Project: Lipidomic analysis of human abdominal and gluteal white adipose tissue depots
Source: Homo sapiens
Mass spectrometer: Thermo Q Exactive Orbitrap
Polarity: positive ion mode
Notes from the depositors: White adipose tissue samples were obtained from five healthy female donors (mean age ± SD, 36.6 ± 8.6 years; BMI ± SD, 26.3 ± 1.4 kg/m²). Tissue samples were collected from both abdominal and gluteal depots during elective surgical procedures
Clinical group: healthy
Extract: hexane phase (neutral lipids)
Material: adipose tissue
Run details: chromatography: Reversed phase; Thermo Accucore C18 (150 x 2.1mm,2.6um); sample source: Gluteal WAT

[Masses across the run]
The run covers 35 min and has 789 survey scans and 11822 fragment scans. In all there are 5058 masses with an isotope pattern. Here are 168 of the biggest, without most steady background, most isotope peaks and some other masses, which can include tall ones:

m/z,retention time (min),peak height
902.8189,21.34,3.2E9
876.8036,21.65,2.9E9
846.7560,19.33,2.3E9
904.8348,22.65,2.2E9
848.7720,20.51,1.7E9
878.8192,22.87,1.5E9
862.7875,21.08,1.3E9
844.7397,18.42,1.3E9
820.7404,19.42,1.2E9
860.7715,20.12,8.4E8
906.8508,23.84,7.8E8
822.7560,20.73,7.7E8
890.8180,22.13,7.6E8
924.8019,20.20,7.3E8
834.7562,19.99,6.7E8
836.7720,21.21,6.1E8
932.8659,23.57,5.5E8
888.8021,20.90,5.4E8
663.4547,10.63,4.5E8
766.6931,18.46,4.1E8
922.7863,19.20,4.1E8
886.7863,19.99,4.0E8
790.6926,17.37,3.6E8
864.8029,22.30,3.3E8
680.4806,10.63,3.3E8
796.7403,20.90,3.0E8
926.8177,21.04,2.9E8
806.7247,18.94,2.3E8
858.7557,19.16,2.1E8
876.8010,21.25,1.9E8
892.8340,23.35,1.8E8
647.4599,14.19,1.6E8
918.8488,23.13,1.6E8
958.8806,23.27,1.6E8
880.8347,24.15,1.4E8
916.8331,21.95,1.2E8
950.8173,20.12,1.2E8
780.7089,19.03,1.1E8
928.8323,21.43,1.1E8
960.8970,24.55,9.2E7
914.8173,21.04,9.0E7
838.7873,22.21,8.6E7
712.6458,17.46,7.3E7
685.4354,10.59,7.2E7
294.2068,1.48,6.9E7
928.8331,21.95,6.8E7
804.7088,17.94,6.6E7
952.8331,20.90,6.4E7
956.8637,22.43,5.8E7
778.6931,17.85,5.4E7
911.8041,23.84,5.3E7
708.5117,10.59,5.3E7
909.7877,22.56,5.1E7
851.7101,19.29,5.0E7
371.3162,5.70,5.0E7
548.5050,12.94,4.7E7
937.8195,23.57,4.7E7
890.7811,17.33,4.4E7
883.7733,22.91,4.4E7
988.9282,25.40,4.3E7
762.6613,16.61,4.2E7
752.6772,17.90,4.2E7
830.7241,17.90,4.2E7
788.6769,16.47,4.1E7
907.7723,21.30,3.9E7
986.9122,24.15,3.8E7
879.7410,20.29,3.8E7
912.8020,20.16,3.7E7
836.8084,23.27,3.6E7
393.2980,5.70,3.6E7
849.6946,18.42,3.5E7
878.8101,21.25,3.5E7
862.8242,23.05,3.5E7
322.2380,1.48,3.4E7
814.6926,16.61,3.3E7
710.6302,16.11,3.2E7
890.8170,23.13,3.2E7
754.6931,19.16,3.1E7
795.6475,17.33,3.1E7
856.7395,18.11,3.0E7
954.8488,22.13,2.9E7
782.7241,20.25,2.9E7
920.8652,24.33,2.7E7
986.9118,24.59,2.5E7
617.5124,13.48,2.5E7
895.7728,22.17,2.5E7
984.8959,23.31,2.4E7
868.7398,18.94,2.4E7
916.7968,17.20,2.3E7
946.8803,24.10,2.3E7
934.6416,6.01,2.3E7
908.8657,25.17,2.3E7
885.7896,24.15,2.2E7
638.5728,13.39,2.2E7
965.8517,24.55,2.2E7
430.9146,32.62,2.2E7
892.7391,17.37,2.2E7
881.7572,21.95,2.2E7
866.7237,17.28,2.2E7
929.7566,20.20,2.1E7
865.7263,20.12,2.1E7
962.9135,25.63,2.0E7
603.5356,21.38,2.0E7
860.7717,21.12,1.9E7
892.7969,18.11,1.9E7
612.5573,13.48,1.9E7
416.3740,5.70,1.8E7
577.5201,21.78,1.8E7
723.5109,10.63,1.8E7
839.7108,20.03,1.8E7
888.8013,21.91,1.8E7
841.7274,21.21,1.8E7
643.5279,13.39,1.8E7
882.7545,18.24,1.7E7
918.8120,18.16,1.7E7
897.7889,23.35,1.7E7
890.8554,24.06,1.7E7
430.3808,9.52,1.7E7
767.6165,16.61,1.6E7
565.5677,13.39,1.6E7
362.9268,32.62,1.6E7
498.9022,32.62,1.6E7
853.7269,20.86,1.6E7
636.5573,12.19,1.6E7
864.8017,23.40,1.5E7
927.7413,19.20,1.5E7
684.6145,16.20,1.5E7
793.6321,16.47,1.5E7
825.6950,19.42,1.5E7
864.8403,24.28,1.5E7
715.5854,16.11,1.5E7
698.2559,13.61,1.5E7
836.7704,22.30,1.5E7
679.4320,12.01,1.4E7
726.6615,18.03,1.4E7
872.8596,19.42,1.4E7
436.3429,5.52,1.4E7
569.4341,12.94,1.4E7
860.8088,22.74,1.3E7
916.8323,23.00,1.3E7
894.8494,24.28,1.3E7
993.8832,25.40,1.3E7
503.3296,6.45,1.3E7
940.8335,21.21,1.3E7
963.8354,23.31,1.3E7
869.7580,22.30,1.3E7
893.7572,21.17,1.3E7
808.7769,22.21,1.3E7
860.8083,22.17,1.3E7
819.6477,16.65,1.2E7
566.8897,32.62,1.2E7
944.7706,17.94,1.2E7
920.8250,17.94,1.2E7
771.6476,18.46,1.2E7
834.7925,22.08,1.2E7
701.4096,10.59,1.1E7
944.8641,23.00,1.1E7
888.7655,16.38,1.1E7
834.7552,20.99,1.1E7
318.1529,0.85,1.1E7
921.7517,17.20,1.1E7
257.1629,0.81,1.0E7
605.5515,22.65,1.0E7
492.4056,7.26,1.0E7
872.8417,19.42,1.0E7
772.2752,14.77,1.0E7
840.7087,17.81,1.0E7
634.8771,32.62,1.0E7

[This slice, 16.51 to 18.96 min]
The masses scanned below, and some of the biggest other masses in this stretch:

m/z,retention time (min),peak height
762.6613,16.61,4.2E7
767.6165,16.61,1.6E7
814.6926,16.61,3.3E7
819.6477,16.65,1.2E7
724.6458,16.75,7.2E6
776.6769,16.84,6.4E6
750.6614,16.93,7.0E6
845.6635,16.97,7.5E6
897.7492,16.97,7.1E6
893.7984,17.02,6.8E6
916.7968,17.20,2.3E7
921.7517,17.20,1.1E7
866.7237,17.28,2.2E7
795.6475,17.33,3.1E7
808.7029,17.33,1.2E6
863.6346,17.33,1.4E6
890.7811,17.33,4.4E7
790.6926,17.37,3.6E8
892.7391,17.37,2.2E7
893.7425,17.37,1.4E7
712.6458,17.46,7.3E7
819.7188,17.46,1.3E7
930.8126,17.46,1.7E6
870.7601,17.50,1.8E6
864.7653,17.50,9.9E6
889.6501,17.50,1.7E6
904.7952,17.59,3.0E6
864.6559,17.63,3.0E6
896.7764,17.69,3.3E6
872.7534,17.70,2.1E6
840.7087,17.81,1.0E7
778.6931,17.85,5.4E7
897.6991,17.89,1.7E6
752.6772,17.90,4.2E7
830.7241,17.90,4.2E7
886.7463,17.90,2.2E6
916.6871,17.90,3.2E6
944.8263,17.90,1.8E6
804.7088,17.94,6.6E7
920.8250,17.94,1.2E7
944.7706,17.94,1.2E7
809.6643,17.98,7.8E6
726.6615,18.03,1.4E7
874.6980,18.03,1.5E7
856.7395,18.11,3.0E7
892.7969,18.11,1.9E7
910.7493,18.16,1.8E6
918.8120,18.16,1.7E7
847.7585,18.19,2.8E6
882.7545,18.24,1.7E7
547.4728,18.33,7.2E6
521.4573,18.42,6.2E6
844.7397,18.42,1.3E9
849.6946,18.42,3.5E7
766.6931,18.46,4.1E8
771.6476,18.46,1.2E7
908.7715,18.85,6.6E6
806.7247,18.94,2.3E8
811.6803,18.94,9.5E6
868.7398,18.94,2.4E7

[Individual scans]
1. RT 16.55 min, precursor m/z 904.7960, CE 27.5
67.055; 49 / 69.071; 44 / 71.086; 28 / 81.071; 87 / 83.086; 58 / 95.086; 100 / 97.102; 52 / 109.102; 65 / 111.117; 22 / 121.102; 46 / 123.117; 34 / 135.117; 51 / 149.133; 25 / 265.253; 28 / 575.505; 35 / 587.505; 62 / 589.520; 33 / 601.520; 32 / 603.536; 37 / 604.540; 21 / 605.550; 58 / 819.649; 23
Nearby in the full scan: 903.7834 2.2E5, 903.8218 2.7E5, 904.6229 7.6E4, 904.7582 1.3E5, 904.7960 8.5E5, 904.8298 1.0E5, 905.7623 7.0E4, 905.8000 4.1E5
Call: Ion formula probably C56H106NO7+. (p = 0.67).
Peak formulas, by exact mass:
603.536 C39H71O4+
601.520 C39H69O4+
589.520 C38H69O4+
587.505 C38H67O4+
575.505 C37H67O4+
265.253 C18H33O+
111.117 C8H15+
109.102 C8H13+
97.102 C7H13+
95.086 C7H11+
83.086 C6H11+
81.071 C6H9+
71.086 C5H11+
69.071 C5H9+
67.055 C5H7+

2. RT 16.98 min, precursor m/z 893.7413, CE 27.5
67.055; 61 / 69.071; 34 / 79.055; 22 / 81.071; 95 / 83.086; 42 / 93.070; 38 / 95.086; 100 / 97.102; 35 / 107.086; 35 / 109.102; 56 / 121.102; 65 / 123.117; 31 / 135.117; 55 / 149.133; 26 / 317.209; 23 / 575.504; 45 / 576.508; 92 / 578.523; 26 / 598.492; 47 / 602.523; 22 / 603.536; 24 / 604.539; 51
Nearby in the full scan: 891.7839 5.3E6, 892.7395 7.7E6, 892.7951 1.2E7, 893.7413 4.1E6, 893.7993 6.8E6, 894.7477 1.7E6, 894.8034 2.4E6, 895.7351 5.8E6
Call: Ion formula probably C57H98NO6+. The spectrum may be mixed.

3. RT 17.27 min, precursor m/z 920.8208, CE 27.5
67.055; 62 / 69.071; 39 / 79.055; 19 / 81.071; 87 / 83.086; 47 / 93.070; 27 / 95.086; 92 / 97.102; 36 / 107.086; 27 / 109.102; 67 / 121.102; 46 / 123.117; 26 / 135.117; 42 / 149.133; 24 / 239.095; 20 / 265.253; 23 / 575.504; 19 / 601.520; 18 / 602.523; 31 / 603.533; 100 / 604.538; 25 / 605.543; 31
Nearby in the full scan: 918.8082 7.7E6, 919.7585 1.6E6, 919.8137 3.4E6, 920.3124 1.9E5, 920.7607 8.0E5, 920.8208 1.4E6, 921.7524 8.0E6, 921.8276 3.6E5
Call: Ion formula probably C57H108NO7+. The selected precursor is its M+2 isotope peak. (p = 0.61)

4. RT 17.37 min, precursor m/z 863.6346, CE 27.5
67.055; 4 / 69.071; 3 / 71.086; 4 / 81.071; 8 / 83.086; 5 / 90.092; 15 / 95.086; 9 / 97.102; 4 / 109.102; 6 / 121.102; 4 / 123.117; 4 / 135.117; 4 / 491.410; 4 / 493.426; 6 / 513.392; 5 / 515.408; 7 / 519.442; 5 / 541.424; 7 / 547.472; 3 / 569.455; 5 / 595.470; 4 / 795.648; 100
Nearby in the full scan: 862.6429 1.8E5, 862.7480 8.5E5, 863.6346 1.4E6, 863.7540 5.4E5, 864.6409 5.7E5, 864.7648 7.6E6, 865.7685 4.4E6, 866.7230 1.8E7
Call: Low-mass fragments fit 109.102 C8H13+, 95.086 C7H11+, 90.092 C4H12NO+, 81.071 C6H9+. No formula scored well. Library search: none.

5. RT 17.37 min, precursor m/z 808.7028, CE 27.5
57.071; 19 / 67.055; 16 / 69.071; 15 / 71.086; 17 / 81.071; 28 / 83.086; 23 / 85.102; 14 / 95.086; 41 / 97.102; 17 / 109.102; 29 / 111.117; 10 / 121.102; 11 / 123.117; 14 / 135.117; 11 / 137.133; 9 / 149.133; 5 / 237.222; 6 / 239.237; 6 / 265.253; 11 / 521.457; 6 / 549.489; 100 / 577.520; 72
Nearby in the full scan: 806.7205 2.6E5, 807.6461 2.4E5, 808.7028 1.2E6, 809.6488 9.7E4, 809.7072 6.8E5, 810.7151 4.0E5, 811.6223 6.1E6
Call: Ion formula probably C49H94NO7+. This ion alone may not settle the call. (p = 0.73).
Peak formulas, by exact mass:
577.520 C37H69O4+
549.489 C35H65O4+
239.237 C16H31O+
237.222 C16H29O+
111.117 C8H15+
109.102 C8H13+
97.102 C7H13+
95.086 C7H11+
85.102 C6H13+
83.086 C6H11+
81.071 C6H9+
71.086 C5H11+
69.071 C5H9+
67.055 C5H7+
57.071 C4H9+

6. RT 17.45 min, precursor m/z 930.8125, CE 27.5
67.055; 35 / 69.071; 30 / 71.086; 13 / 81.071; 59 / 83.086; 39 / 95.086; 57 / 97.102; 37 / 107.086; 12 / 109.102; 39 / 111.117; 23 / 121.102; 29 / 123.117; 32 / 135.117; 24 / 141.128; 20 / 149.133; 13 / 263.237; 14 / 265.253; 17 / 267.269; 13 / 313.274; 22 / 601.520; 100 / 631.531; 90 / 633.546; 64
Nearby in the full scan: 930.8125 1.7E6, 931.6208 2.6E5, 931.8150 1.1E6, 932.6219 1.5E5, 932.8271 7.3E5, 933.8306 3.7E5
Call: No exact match. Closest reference: TG 54:3 ([M+NH4]+ 902.8171), shifted by +27.9949 (+CO). Likely C58H104O7, observed as [M+NH4]+. Treat the relationship as a lead only.
Peak formulas, by exact mass:
633.546 C40H73O5+
631.531 C40H71O5+
601.520 C39H69O4+
313.274 C19H37O3+
267.269 C18H35O+
265.253 C18H33O+
263.237 C18H31O+
111.117 C8H15+
109.102 C8H13+
107.086 C8H11+
97.102 C7H13+
95.086 C7H11+

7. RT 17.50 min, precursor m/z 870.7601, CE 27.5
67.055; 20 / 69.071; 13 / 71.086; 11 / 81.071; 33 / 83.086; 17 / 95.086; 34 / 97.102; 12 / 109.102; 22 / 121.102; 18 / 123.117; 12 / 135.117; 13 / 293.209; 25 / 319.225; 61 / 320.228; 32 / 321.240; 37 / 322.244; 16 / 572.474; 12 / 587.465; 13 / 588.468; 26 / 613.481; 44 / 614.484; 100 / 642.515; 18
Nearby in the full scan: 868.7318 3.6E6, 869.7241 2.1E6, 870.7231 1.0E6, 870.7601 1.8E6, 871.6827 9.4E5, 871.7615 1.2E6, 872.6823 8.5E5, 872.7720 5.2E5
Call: Low-mass fragments fit 109.102 C8H13+, 97.102 C7H13+, 95.086 C7H11+, 83.086 C6H11+, 81.071 C6H9+, 71.086 C5H11+, 69.071 C5H9+, 67.055 C5H7+. No formula scored well. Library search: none.

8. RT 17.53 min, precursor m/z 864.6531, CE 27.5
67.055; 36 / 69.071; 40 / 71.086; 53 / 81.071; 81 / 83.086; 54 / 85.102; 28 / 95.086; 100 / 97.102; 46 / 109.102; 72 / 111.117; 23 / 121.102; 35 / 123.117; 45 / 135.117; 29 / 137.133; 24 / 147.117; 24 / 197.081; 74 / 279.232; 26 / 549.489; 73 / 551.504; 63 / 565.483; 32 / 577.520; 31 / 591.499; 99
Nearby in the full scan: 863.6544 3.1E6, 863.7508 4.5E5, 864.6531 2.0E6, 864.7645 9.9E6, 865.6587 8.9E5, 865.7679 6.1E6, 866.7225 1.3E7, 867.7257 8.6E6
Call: Low-mass fragments fit 147.117 C11H15+, 111.117 C8H15+, 109.102 C8H13+, 97.102 C7H13+, 95.086 C7H11+, 85.102 C6H13+, 83.086 C6H11+, 81.071 C6H9+, 71.086 C5H11+, 69.071 C5H9+, 67.055 C5H7+. No formula scored well. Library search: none. The spectrum may be mixed.

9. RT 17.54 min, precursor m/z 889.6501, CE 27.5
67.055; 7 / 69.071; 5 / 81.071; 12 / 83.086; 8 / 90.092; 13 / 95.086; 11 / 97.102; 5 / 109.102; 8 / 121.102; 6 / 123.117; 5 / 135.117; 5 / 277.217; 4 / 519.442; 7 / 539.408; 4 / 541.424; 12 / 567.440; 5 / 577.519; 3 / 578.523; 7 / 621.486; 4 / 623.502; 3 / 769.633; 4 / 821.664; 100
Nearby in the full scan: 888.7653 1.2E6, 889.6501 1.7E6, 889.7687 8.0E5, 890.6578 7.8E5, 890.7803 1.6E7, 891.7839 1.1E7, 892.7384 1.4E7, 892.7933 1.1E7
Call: Low-mass fragments fit 109.102 C8H13+, 97.102 C7H13+, 95.086 C7H11+, 90.092 C4H12NO+, 83.086 C6H11+, 81.071 C6H9+, 69.071 C5H9+, 67.055 C5H7+. No formula scored well. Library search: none.

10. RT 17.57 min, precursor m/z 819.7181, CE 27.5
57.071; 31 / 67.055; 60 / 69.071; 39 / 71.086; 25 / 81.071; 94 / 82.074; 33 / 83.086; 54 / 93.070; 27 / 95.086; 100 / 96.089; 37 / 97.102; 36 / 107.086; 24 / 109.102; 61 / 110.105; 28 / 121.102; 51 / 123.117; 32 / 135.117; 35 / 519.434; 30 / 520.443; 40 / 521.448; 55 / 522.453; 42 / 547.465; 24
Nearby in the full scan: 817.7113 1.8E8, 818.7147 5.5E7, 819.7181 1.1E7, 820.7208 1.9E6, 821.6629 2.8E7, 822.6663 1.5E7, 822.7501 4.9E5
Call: Ion formula probably C50H95N2O6+. This ion alone may not settle the call. (p = 0.80).
Peak formulas, by exact mass:
522.453 C32H60NO4+
109.102 C8H13+
107.086 C8H11+
97.102 C7H13+
95.086 C7H11+
93.070 C7H9+
83.086 C6H11+
81.071 C6H9+
71.086 C5H11+
69.071 C5H9+
67.055 C5H7+
57.071 C4H9+

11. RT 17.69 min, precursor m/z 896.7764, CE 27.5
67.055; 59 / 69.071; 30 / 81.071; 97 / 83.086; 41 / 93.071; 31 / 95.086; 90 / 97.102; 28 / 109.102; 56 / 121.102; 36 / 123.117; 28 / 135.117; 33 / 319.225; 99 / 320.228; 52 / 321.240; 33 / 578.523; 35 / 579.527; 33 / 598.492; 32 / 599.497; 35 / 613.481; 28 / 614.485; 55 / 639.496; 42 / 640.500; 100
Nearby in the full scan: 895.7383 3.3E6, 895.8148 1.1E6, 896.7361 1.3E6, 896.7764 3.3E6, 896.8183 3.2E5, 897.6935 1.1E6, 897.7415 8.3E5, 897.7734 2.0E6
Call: Low-mass fragments fit 109.102 C8H13+, 97.102 C7H13+, 95.086 C7H11+, 93.071 C7H9+, 83.086 C6H11+, 81.071 C6H9+, 69.071 C5H9+, 67.055 C5H7+. No formula scored well. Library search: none.

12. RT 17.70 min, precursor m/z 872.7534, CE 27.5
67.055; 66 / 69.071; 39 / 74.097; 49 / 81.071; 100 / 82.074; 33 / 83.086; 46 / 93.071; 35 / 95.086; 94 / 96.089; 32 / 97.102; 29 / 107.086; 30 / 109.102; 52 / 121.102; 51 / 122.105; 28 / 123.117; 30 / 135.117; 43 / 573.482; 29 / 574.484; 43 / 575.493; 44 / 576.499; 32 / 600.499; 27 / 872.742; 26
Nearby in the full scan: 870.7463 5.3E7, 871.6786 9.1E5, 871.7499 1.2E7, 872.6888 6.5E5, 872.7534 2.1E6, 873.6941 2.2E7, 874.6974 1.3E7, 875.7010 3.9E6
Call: Ion formula probably C55H100NO6+. The selected precursor is its M+2 isotope peak. (p = 0.54)

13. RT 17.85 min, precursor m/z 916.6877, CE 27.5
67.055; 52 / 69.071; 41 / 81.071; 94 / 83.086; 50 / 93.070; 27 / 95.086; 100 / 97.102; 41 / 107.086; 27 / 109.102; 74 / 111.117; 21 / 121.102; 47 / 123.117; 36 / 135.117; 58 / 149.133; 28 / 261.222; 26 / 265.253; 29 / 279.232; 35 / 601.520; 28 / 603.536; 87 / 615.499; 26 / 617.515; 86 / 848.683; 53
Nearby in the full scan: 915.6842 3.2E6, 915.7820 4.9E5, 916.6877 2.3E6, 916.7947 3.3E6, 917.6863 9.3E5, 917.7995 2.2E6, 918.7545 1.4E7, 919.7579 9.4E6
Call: Low-mass fragments fit 111.117 C8H15+, 109.102 C8H13+, 107.086 C8H11+, 97.102 C7H13+, 95.086 C7H11+, 93.070 C7H9+, 83.086 C6H11+, 81.071 C6H9+, 69.071 C5H9+, 67.055 C5H7+. No formula scored well. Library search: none. The spectrum may be mixed.

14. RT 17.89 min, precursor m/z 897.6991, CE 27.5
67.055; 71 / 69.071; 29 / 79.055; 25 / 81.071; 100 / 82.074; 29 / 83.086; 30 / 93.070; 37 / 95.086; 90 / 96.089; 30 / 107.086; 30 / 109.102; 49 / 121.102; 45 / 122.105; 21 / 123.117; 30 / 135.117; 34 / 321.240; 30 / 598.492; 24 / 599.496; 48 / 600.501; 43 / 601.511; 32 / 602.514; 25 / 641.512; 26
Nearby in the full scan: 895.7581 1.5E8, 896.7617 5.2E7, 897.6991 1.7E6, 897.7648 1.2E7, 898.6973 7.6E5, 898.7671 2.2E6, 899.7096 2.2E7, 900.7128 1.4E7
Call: Ion formula probably C57H94NaO6+. The spectrum may be mixed.
Peak formulas, by exact mass:
109.102 C8H13+
107.086 C8H11+
95.086 C7H11+
93.070 C7H9+
83.086 C6H11+
81.071 C6H9+
79.055 C6H7+
69.071 C5H9+
67.055 C5H7+

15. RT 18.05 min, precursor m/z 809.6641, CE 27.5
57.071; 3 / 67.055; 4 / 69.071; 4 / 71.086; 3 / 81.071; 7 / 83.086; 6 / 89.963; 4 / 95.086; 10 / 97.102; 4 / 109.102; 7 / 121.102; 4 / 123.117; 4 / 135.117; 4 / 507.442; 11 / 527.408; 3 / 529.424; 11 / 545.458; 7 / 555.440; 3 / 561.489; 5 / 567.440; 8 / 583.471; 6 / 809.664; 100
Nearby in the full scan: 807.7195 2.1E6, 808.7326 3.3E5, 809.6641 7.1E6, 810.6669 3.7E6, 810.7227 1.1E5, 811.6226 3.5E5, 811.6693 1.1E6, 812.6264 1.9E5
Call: Ion formula probably C50H90NaO6+.
Peak formulas, by exact mass:
809.664 C50H90NaO6+ (precursor)
583.471 C36H64NaO4+
567.440 C35H60NaO4+
555.440 C34H60NaO4+
529.424 C32H58NaO4+
527.408 C32H56NaO4+
109.102 C8H13+
97.102 C7H13+
95.086 C7H11+
83.086 C6H11+
81.071 C6H9+
71.086 C5H11+
69.071 C5H9+
67.055 C5H7+
57.071 C4H9+

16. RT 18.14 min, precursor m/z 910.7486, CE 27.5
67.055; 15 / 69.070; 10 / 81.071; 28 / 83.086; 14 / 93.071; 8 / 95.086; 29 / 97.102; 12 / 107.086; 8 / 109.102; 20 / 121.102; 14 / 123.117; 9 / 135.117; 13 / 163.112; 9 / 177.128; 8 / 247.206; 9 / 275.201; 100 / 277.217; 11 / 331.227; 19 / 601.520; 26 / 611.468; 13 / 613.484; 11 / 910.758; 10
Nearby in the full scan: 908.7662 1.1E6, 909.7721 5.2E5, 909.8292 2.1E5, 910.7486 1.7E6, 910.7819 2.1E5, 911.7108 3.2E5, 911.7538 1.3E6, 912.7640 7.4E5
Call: Low-mass fragments fit 109.102 C8H13+, 107.086 C8H11+, 97.102 C7H13+, 95.086 C7H11+, 93.071 C7H9+, 83.086 C6H11+, 81.071 C6H9+, 69.070 C5H9+, 67.055 C5H7+. No formula scored well. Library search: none. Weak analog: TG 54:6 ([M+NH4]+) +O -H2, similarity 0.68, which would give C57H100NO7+.

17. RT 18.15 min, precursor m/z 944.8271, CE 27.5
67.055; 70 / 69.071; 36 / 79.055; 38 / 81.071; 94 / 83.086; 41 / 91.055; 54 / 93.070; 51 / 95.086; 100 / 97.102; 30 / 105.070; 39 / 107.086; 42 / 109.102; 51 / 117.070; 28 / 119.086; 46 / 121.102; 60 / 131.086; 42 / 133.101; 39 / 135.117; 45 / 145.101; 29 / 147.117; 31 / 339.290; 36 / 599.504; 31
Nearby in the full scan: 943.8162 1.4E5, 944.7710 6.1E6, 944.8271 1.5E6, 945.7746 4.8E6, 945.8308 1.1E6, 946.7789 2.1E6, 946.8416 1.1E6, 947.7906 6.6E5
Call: Low-mass fragments fit 147.117 C11H15+, 145.101 C11H13+, 133.101 C10H13+, 131.086 C10H11+, 119.086 C9H11+, 117.070 C9H9+, 109.102 C8H13+, 107.086 C8H11+, 105.070 C8H9+, 97.102 C7H13+, 95.086 C7H11+, 93.070 C7H9+, 91.055 C7H7+, 83.086 C6H11+, 81.071 C6H9+, 79.055 C6H7+, 69.071 C5H9+, 67.055 C5H7+. No formula scored well. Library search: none. The spectrum may be mixed.

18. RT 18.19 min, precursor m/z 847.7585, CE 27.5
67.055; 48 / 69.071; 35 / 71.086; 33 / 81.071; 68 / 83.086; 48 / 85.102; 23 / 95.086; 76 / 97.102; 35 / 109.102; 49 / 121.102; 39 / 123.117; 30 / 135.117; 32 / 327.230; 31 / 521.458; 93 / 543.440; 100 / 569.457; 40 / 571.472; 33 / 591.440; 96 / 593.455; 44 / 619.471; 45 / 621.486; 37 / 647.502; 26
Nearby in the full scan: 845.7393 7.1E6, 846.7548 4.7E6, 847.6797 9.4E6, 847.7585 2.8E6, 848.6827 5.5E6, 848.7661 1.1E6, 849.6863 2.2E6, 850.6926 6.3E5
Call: The ion is C53H100NO6+. (p = 0.96) Likely class: Glycerolipids. The selected precursor is its M+1 isotope peak. The spectrum may be mixed.

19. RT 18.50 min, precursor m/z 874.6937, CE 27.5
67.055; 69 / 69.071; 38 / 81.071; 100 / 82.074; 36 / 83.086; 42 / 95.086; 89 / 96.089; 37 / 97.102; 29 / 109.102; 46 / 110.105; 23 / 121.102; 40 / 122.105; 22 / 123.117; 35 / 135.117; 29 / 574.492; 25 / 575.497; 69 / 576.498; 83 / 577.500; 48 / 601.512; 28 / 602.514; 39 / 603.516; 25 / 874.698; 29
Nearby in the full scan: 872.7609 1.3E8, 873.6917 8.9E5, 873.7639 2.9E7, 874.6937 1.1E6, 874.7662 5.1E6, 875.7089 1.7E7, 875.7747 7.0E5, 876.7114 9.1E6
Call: Low-mass fragments fit 109.102 C8H13+, 97.102 C7H13+, 95.086 C7H11+, 83.086 C6H11+, 81.071 C6H9+, 69.071 C5H9+, 67.055 C5H7+. No formula scored well. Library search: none. The spectrum may be mixed.

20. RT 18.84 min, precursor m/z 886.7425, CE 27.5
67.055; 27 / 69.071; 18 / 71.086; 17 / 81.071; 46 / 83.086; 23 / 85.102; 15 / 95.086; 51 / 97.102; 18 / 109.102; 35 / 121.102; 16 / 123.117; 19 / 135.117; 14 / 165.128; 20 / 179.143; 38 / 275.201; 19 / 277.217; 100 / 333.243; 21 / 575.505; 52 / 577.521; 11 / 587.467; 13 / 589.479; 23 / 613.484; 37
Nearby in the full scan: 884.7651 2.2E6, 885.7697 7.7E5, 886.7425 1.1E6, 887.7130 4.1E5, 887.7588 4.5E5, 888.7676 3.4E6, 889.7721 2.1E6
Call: Low-mass fragments fit 165.128 C11H17O+, 109.102 C8H13+, 97.102 C7H13+, 95.086 C7H11+, 85.102 C6H13+, 83.086 C6H11+, 81.071 C6H9+, 71.086 C5H11+, 69.071 C5H9+, 67.055 C5H7+. No formula scored well. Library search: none.

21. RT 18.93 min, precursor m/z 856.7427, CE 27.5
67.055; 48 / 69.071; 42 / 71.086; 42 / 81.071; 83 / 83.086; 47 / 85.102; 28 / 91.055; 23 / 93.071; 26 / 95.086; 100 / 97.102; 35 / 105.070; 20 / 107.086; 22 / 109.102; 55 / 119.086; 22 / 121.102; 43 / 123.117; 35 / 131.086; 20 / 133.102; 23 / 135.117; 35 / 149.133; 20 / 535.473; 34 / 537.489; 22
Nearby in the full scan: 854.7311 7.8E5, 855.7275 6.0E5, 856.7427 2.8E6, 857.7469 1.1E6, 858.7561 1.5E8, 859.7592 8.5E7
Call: [M+NH4]+ of TG 51:5, C54H94O6 (rule-based lipid annotation). Only the total of carbons and double bonds is known.
Peak formulas, by exact mass:
537.489 C34H65O4+
535.473 C34H63O4+
133.102 C10H13+
131.086 C10H11+
119.086 C9H11+
109.102 C8H13+
107.086 C8H11+
105.070 C8H9+
97.102 C7H13+
95.086 C7H11+
93.071 C7H9+
91.055 C7H7+
85.102 C6H13+
83.086 C6H11+
81.071 C6H9+
71.086 C5H11+
69.071 C5H9+
67.055 C5H7+

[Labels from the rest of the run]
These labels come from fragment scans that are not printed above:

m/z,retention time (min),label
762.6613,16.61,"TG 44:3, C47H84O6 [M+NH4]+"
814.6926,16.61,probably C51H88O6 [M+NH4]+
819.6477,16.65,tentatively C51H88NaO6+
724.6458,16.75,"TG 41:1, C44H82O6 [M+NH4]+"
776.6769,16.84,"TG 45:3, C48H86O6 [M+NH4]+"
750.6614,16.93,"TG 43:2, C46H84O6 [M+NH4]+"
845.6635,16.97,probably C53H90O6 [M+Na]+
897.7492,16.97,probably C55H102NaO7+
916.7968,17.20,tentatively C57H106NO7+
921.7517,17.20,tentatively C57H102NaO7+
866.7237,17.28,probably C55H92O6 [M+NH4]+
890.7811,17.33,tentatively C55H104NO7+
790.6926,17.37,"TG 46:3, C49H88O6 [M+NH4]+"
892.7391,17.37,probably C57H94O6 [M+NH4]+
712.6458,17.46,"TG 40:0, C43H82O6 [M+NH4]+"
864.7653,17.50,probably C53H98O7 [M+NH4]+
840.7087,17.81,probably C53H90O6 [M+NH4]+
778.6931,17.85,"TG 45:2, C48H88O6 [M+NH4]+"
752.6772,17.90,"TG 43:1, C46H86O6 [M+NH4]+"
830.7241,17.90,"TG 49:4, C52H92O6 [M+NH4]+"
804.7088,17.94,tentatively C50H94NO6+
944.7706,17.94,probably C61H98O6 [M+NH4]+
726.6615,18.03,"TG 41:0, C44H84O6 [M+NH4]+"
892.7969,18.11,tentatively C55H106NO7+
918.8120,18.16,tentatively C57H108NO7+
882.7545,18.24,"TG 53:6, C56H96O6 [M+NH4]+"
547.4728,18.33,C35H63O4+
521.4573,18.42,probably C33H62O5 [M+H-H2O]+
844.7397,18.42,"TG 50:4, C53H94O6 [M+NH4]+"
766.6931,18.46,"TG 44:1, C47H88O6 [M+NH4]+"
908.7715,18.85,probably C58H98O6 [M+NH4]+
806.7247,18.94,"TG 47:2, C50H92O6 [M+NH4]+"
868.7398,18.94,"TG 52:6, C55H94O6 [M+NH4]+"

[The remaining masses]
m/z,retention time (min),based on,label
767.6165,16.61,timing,probably [M+Na]+ of the molecule that gives 762.6613 (TG 44:3)
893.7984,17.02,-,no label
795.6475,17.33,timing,probably [M+Na]+ of the molecule that gives 790.6926 (TG 46:3)
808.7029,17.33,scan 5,tentatively C49H94NO7+
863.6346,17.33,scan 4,no label
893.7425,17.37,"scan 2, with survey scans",probably an isotope peak of 892.7391
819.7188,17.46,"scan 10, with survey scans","probably an isotope peak of 816.7082, and not the ion that its scan alone suggests"
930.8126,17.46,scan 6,probably C58H104O7 [M+NH4]+
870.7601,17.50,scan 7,no label
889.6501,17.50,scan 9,no label
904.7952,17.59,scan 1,tentatively C56H106NO7+
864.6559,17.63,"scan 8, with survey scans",probably an isotope peak of 863.6537
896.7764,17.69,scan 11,no label
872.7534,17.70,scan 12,perhaps an isotope peak of C55H100NO6+
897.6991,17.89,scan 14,tentatively C57H94NaO6+ (the spectrum may be mixed)
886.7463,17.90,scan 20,no label
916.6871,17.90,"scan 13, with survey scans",probably an isotope peak of 915.6840
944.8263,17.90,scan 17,no label
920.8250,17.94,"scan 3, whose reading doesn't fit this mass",no label
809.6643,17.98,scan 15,tentatively C50H90NaO6+
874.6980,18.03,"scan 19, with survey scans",probably an isotope peak of 873.6946
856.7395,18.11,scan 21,"TG 51:5, C54H94O6 [M+NH4]+"
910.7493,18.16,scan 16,no label
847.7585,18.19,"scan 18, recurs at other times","perhaps an isotope peak of C53H100NO6+ (perhaps background, or a peak's tail)"
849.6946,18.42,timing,probably [M+Na]+ of the molecule that gives 844.7397 (TG 50:4)
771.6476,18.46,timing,probably [M+Na]+ of the molecule that gives 766.6931 (TG 44:1)
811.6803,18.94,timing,probably [M+Na]+ of the molecule that gives 806.7247 (TG 47:2)

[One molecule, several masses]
- At 16.61 min, 2 masses probably come from one molecule, TG 44:3 (C47H84O6): 762.6613 [M+NH4]+ and 767.6165 [M+Na]+.
- At 17.37 min, 2 masses probably come from one molecule, TG 46:3 (C49H88O6): 790.6926 [M+NH4]+ and 795.6475 [M+Na]+.
- At 18.42 min, 2 masses probably come from one molecule, TG 50:4 (C53H94O6): 844.7397 [M+NH4]+ and 849.6946 [M+Na]+.
- At 18.46 min, 2 masses probably come from one molecule, TG 44:1 (C47H88O6): 766.6931 [M+NH4]+ and 771.6476 [M+Na]+.
- At 18.94 min, 2 masses probably come from one molecule, TG 47:2 (C50H92O6): 806.7247 [M+NH4]+ and 811.6803 [M+Na]+.